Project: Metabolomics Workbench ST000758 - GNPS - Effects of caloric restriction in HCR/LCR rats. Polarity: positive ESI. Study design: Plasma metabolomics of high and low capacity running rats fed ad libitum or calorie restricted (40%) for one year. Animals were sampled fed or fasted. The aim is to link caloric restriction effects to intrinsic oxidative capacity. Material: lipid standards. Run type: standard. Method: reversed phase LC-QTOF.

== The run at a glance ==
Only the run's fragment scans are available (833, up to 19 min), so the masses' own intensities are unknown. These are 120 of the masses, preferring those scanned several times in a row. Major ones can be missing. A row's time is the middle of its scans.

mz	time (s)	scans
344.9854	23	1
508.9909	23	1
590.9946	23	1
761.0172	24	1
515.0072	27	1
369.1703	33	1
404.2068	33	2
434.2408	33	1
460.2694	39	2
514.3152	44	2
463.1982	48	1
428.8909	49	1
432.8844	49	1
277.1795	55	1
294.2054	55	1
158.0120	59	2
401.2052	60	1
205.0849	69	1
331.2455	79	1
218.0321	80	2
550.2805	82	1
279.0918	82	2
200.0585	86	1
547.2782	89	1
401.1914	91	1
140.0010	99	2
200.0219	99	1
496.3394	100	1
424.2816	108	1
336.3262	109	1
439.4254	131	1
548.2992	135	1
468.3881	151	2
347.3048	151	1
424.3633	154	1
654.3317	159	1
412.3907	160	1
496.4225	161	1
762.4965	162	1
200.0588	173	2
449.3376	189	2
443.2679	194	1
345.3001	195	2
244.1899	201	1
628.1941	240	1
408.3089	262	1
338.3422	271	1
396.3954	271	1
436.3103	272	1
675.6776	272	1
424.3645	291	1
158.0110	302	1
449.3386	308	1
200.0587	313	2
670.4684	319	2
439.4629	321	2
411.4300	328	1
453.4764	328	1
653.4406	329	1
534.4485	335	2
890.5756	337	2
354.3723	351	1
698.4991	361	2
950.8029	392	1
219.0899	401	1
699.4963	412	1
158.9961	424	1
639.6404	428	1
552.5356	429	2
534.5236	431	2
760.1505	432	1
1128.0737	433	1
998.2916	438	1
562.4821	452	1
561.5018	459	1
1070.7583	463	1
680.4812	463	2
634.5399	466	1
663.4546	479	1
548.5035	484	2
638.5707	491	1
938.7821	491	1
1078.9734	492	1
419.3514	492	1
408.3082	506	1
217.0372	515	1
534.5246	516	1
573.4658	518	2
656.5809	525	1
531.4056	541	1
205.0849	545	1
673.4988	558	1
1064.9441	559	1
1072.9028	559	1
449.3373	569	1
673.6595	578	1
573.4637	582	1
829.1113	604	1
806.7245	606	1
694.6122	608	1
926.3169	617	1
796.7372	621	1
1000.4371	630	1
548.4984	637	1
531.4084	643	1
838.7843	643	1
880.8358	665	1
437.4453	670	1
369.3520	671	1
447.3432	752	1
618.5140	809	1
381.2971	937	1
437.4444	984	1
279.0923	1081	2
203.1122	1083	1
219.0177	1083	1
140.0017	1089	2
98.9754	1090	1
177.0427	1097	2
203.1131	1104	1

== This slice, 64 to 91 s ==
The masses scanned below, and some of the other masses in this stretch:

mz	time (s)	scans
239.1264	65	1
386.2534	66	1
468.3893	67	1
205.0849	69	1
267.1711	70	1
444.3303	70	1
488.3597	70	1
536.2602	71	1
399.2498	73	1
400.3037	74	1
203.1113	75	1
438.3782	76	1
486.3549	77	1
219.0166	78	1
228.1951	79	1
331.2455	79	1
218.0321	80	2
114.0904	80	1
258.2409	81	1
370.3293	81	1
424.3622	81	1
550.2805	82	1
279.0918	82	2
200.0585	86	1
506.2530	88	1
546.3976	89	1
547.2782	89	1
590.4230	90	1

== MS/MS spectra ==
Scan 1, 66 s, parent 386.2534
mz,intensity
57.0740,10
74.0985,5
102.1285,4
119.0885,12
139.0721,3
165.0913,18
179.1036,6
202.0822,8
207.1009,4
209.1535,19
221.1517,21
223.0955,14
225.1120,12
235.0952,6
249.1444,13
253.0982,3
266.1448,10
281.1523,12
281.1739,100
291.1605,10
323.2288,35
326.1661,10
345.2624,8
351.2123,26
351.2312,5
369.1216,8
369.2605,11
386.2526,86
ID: Ion formula probably C20H36NO6+.
Peak assignments: 102.1285: C6H16N+; 165.0913: C10H13O2+; 207.1009: C12H15O3+; 209.1535: C13H21O2+; 225.1120: C12H17O4+; 281.1739: C16H25O4+; 291.1605: C17H23O4+; 386.2526: C20H36NO6+ precursor

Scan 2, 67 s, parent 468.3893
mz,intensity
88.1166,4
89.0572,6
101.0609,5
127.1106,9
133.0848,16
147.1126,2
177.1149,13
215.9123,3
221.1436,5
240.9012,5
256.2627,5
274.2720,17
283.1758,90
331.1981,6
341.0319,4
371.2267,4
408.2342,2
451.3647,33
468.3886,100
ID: Ion C24H54NO7+, likely [M+NH4]+ of C24H50O7; structure open. This scan alone may not settle the call.
Peak assignments: 256.2627: C16H34NO+; 283.1758: C12H27O7+; 451.3647: C24H51O7+; 468.3886: C24H54NO7+ precursor
Possible structures for C24H50O7 [M+NH4]+ (probability): Hexaethylene glycol monododecyl ether, CCCCCCCCCCCCOCCOCCOCCOCCOCCOCCO, p=0.41; CCCCCCCCCCC(C)OCCOCCOCCOCCOCCOCCO (in silico), p=0.04; CCCCCCCC(CCCC)OCCOCCOCCOCCOCCOCCO, p=0.03; none of these, p=0.52

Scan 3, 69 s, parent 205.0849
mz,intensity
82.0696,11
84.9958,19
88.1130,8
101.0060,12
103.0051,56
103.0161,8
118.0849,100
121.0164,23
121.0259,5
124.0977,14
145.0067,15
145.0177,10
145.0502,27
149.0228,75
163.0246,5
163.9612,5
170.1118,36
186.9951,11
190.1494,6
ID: The ion is C12H13O3+. This scan alone may not settle the call. Some main peaks are unassigned, so the spectrum may be mixed.

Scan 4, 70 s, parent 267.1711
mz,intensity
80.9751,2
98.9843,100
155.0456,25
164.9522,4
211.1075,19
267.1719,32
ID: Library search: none. Formula candidates: C12H28O4P+, score 0.19. Losses from the precursor: C4H8 to 211.1075.

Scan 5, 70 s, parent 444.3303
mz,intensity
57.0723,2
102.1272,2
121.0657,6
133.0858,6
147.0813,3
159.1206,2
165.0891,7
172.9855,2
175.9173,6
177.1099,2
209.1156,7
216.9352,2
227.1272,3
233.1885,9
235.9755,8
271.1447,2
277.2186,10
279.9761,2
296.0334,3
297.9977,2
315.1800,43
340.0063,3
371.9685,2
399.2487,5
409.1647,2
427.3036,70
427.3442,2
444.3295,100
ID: Likely CC(C)(C)CC(C)(C)c1ccc(OCCOCCOCCOCCOCCO)cc1 (C24H42O6, [M+NH4]+). Likely class: Benzene and substituted derivatives. This scan alone may not settle the call.
Peak assignments: 121.0657: C8H9O+; 147.0813: C10H11O+; 227.1272: C12H19O4+; 315.1800: C16H27O6+ (piece *c1ccc(OCCOCCOCCOCCOCCO)cc1); 427.3036: C24H43O6+; 444.3295: C24H46NO6+ precursor
Possible structures for C24H42O6 [M+NH4]+ (probability): CC(C)(C)CC(C)(C)c1ccc(OCCOCCOCCOCCOCCO)cc1, p=0.70; none of these, p=0.30

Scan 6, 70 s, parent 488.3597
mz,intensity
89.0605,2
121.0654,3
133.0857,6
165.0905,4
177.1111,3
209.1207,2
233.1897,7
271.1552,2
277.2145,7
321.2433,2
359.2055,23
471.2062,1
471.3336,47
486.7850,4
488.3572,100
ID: Likely CC(C)(C)CC(C)(C)c1ccc(OCCOCCOCCOCCOCCOCCO)cc1 (C26H46O7, [M+NH4]+).
Peak assignments: 121.0654: C8H9O+; 165.0905: C10H13O2+; 233.1897: C16H25O+ (piece *CCOc1ccc(C(C)(C)CC(C)(C)C)cc1); 359.2055: C18H31O7+ (piece *c1ccc(OCCOCCOCCOCCOCCOCCO)cc1); 471.3336: C26H47O7+; 488.3572: C26H50NO7+ precursor
Possible structures for C26H46O7 [M+NH4]+ (probability): CC(C)(C)CC(C)(C)c1ccc(OCCOCCOCCOCCOCCOCCO)cc1, p=0.78; none of these, p=0.22

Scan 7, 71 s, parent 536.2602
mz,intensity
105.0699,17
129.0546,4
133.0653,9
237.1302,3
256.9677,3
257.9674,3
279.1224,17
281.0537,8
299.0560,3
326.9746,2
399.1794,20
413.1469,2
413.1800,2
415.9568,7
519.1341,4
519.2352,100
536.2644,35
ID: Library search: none. No formula scored well. Losses from the precursor: NH3 to 519.2352. By mass alone: 105.0699 C8H9+.

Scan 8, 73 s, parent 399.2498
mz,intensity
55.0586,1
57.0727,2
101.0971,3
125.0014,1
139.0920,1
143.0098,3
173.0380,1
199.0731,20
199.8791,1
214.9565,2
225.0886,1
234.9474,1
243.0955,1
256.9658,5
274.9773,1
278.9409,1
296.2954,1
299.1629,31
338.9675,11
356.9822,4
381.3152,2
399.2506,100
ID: [M+H]+ of C18H39O7P: Tri(butoxyethyl)phosphate, CCCCOCCOP(=O)(OCCOCCCC)OCCOCCCC, or an isomer much like it. Likely class: Organic phosphoric acids and derivatives.
Peak assignments: 143.0098: C2H8O5P+; 199.0731: C6H16O5P+; 299.1629: C12H28O6P+; 399.2506: C18H40O7P+ precursor
Possible structures for C18H39O7P [M+H]+ (probability): Tri(butoxyethyl)phosphate, CCCCOCCOP(=O)(OCCOCCCC)OCCOCCCC, p=0.48; none of these, p=0.52

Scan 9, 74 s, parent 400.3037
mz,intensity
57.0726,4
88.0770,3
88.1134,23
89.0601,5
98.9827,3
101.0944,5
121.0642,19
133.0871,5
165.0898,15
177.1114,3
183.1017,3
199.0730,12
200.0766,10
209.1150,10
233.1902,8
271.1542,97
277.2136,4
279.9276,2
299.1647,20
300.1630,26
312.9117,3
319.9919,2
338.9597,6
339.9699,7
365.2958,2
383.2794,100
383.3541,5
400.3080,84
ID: Tentatively Triton X-45(n=4), CC(C)(C)CC(C)(C)c1ccc(OCCOCCOCCOCCO)cc1 (C22H38O5, [M+NH4]+).
Peak assignments: 121.0642: C8H9O+; 271.1542: C14H23O5+; 383.2794: C22H39O5+; 400.3080: C22H42NO5+ precursor
Possible structures for C22H38O5 [M+NH4]+ (probability): Triton X-45(n=4), CC(C)(C)CC(C)(C)c1ccc(OCCOCCOCCOCCO)cc1, p=0.60; none of these, p=0.40

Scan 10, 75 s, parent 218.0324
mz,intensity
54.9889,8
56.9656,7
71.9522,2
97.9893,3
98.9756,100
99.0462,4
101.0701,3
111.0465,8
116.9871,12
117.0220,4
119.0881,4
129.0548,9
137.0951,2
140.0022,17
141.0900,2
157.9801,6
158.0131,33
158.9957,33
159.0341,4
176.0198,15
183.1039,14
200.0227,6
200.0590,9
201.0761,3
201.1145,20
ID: Reads as calcium adduct ion (CaC6H12NO5+).

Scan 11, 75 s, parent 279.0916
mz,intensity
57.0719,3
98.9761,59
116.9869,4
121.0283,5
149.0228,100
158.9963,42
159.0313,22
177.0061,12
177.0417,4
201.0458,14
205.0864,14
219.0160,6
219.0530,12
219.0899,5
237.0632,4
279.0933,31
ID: Reads as metal adduct ion.

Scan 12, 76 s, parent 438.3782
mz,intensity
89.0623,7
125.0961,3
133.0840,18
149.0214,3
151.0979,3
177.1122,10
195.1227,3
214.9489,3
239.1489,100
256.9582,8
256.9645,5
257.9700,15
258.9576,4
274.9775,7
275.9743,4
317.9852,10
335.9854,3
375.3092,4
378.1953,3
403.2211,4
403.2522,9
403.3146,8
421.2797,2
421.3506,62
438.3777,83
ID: Ion formula probably C23H52NO6+. This scan alone may not settle the call.
Peak assignments: 239.1489: C10H23O6+; 375.3092: C21H43O5+; 421.3506: C23H49O6+; 438.3777: C23H52NO6+ precursor
Possible structures for C23H48O6 [M+NH4]+ (probability): 2-[2-[2-[2-(2-tridecoxyethoxy)ethoxy]ethoxy]ethoxy]ethanol, CCCCCCCCCCCCCOCCOCCOCCOCCOCCO, p=0.07; CCCCCCCCCCCC(C)OCCOCCOCCOCCOCCO (in silico), p=0.04; none of these, p=0.89

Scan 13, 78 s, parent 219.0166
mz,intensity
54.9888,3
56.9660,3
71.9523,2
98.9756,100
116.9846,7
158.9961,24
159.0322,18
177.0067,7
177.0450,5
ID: Reads as metal adduct ion.

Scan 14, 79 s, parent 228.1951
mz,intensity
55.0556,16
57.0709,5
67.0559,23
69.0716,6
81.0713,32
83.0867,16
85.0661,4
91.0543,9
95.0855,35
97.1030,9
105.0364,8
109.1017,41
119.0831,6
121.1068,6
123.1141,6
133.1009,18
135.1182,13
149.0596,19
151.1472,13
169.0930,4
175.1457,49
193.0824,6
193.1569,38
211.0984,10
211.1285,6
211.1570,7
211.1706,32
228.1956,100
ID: Ion formula probably C13H26NO2+. This scan alone may not settle the call.

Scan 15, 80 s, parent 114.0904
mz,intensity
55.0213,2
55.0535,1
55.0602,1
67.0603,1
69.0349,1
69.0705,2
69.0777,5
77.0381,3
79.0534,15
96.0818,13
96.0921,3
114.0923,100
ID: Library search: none. No formula scored well. Losses from the precursor: H2O + NH3 to 79.0534. By mass alone: 69.0705 C5H9+, 55.0535 C4H7+.

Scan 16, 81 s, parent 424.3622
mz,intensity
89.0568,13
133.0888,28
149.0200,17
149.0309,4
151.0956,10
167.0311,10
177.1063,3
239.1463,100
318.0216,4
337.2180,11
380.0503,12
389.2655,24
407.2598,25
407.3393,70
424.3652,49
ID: Ion formula probably C22H50NO6+. This scan alone may not settle the call.

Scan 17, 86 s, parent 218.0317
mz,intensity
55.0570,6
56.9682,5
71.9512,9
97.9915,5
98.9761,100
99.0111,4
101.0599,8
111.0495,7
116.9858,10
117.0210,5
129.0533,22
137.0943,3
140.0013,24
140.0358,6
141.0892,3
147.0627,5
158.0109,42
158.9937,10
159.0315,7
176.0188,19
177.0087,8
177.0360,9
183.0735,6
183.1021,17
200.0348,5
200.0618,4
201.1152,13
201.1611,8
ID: Reads as calcium adduct ion (CaC6H12NO5+).

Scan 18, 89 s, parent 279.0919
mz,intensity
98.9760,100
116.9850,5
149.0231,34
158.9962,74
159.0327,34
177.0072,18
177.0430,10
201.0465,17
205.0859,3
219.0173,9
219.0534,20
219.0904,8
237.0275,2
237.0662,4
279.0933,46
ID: Reads as metal adduct ion.

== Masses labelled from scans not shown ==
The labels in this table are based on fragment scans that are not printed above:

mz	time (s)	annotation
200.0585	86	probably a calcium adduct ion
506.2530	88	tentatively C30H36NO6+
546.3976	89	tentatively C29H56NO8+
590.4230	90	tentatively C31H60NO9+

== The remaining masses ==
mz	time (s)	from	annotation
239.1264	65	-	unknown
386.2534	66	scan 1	tentatively C20H36NO6+
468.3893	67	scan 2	probably C24H50O7 [M+NH4]+
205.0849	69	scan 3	probably C12H13O3+ (the spectrum may be mixed)
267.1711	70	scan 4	unknown
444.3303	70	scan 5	likely CC(C)(C)CC(C)(C)c1ccc(OCCOCCOCCOCCOCCO)cc1, C24H42O6 [M+NH4]+, usually a lab contaminant
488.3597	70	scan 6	likely CC(C)(C)CC(C)(C)c1ccc(OCCOCCOCCOCCOCCOCCO)cc1, C26H46O7 [M+NH4]+, usually a lab contaminant
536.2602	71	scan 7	unknown
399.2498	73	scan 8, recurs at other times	Tri(butoxyethyl)phosphate or an isomer, C18H39O7P [M+H]+, usually a lab contaminant (perhaps background, or a peak's tail)
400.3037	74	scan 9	tentatively Triton X-45(n=4), C22H38O5 [M+NH4]+, usually a lab contaminant
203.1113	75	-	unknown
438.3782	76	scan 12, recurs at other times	tentatively C23H52NO6+ (perhaps background, or a peak's tail)
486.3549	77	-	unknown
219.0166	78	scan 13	probably a metal adduct ion
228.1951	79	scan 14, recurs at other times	tentatively C13H26NO2+ (perhaps background, or a peak's tail)
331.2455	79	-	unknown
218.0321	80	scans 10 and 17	probably a calcium adduct ion
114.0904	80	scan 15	unknown
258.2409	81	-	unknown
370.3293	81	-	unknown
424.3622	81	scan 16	tentatively C22H50NO6+
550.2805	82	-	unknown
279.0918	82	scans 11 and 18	probably a metal adduct ion
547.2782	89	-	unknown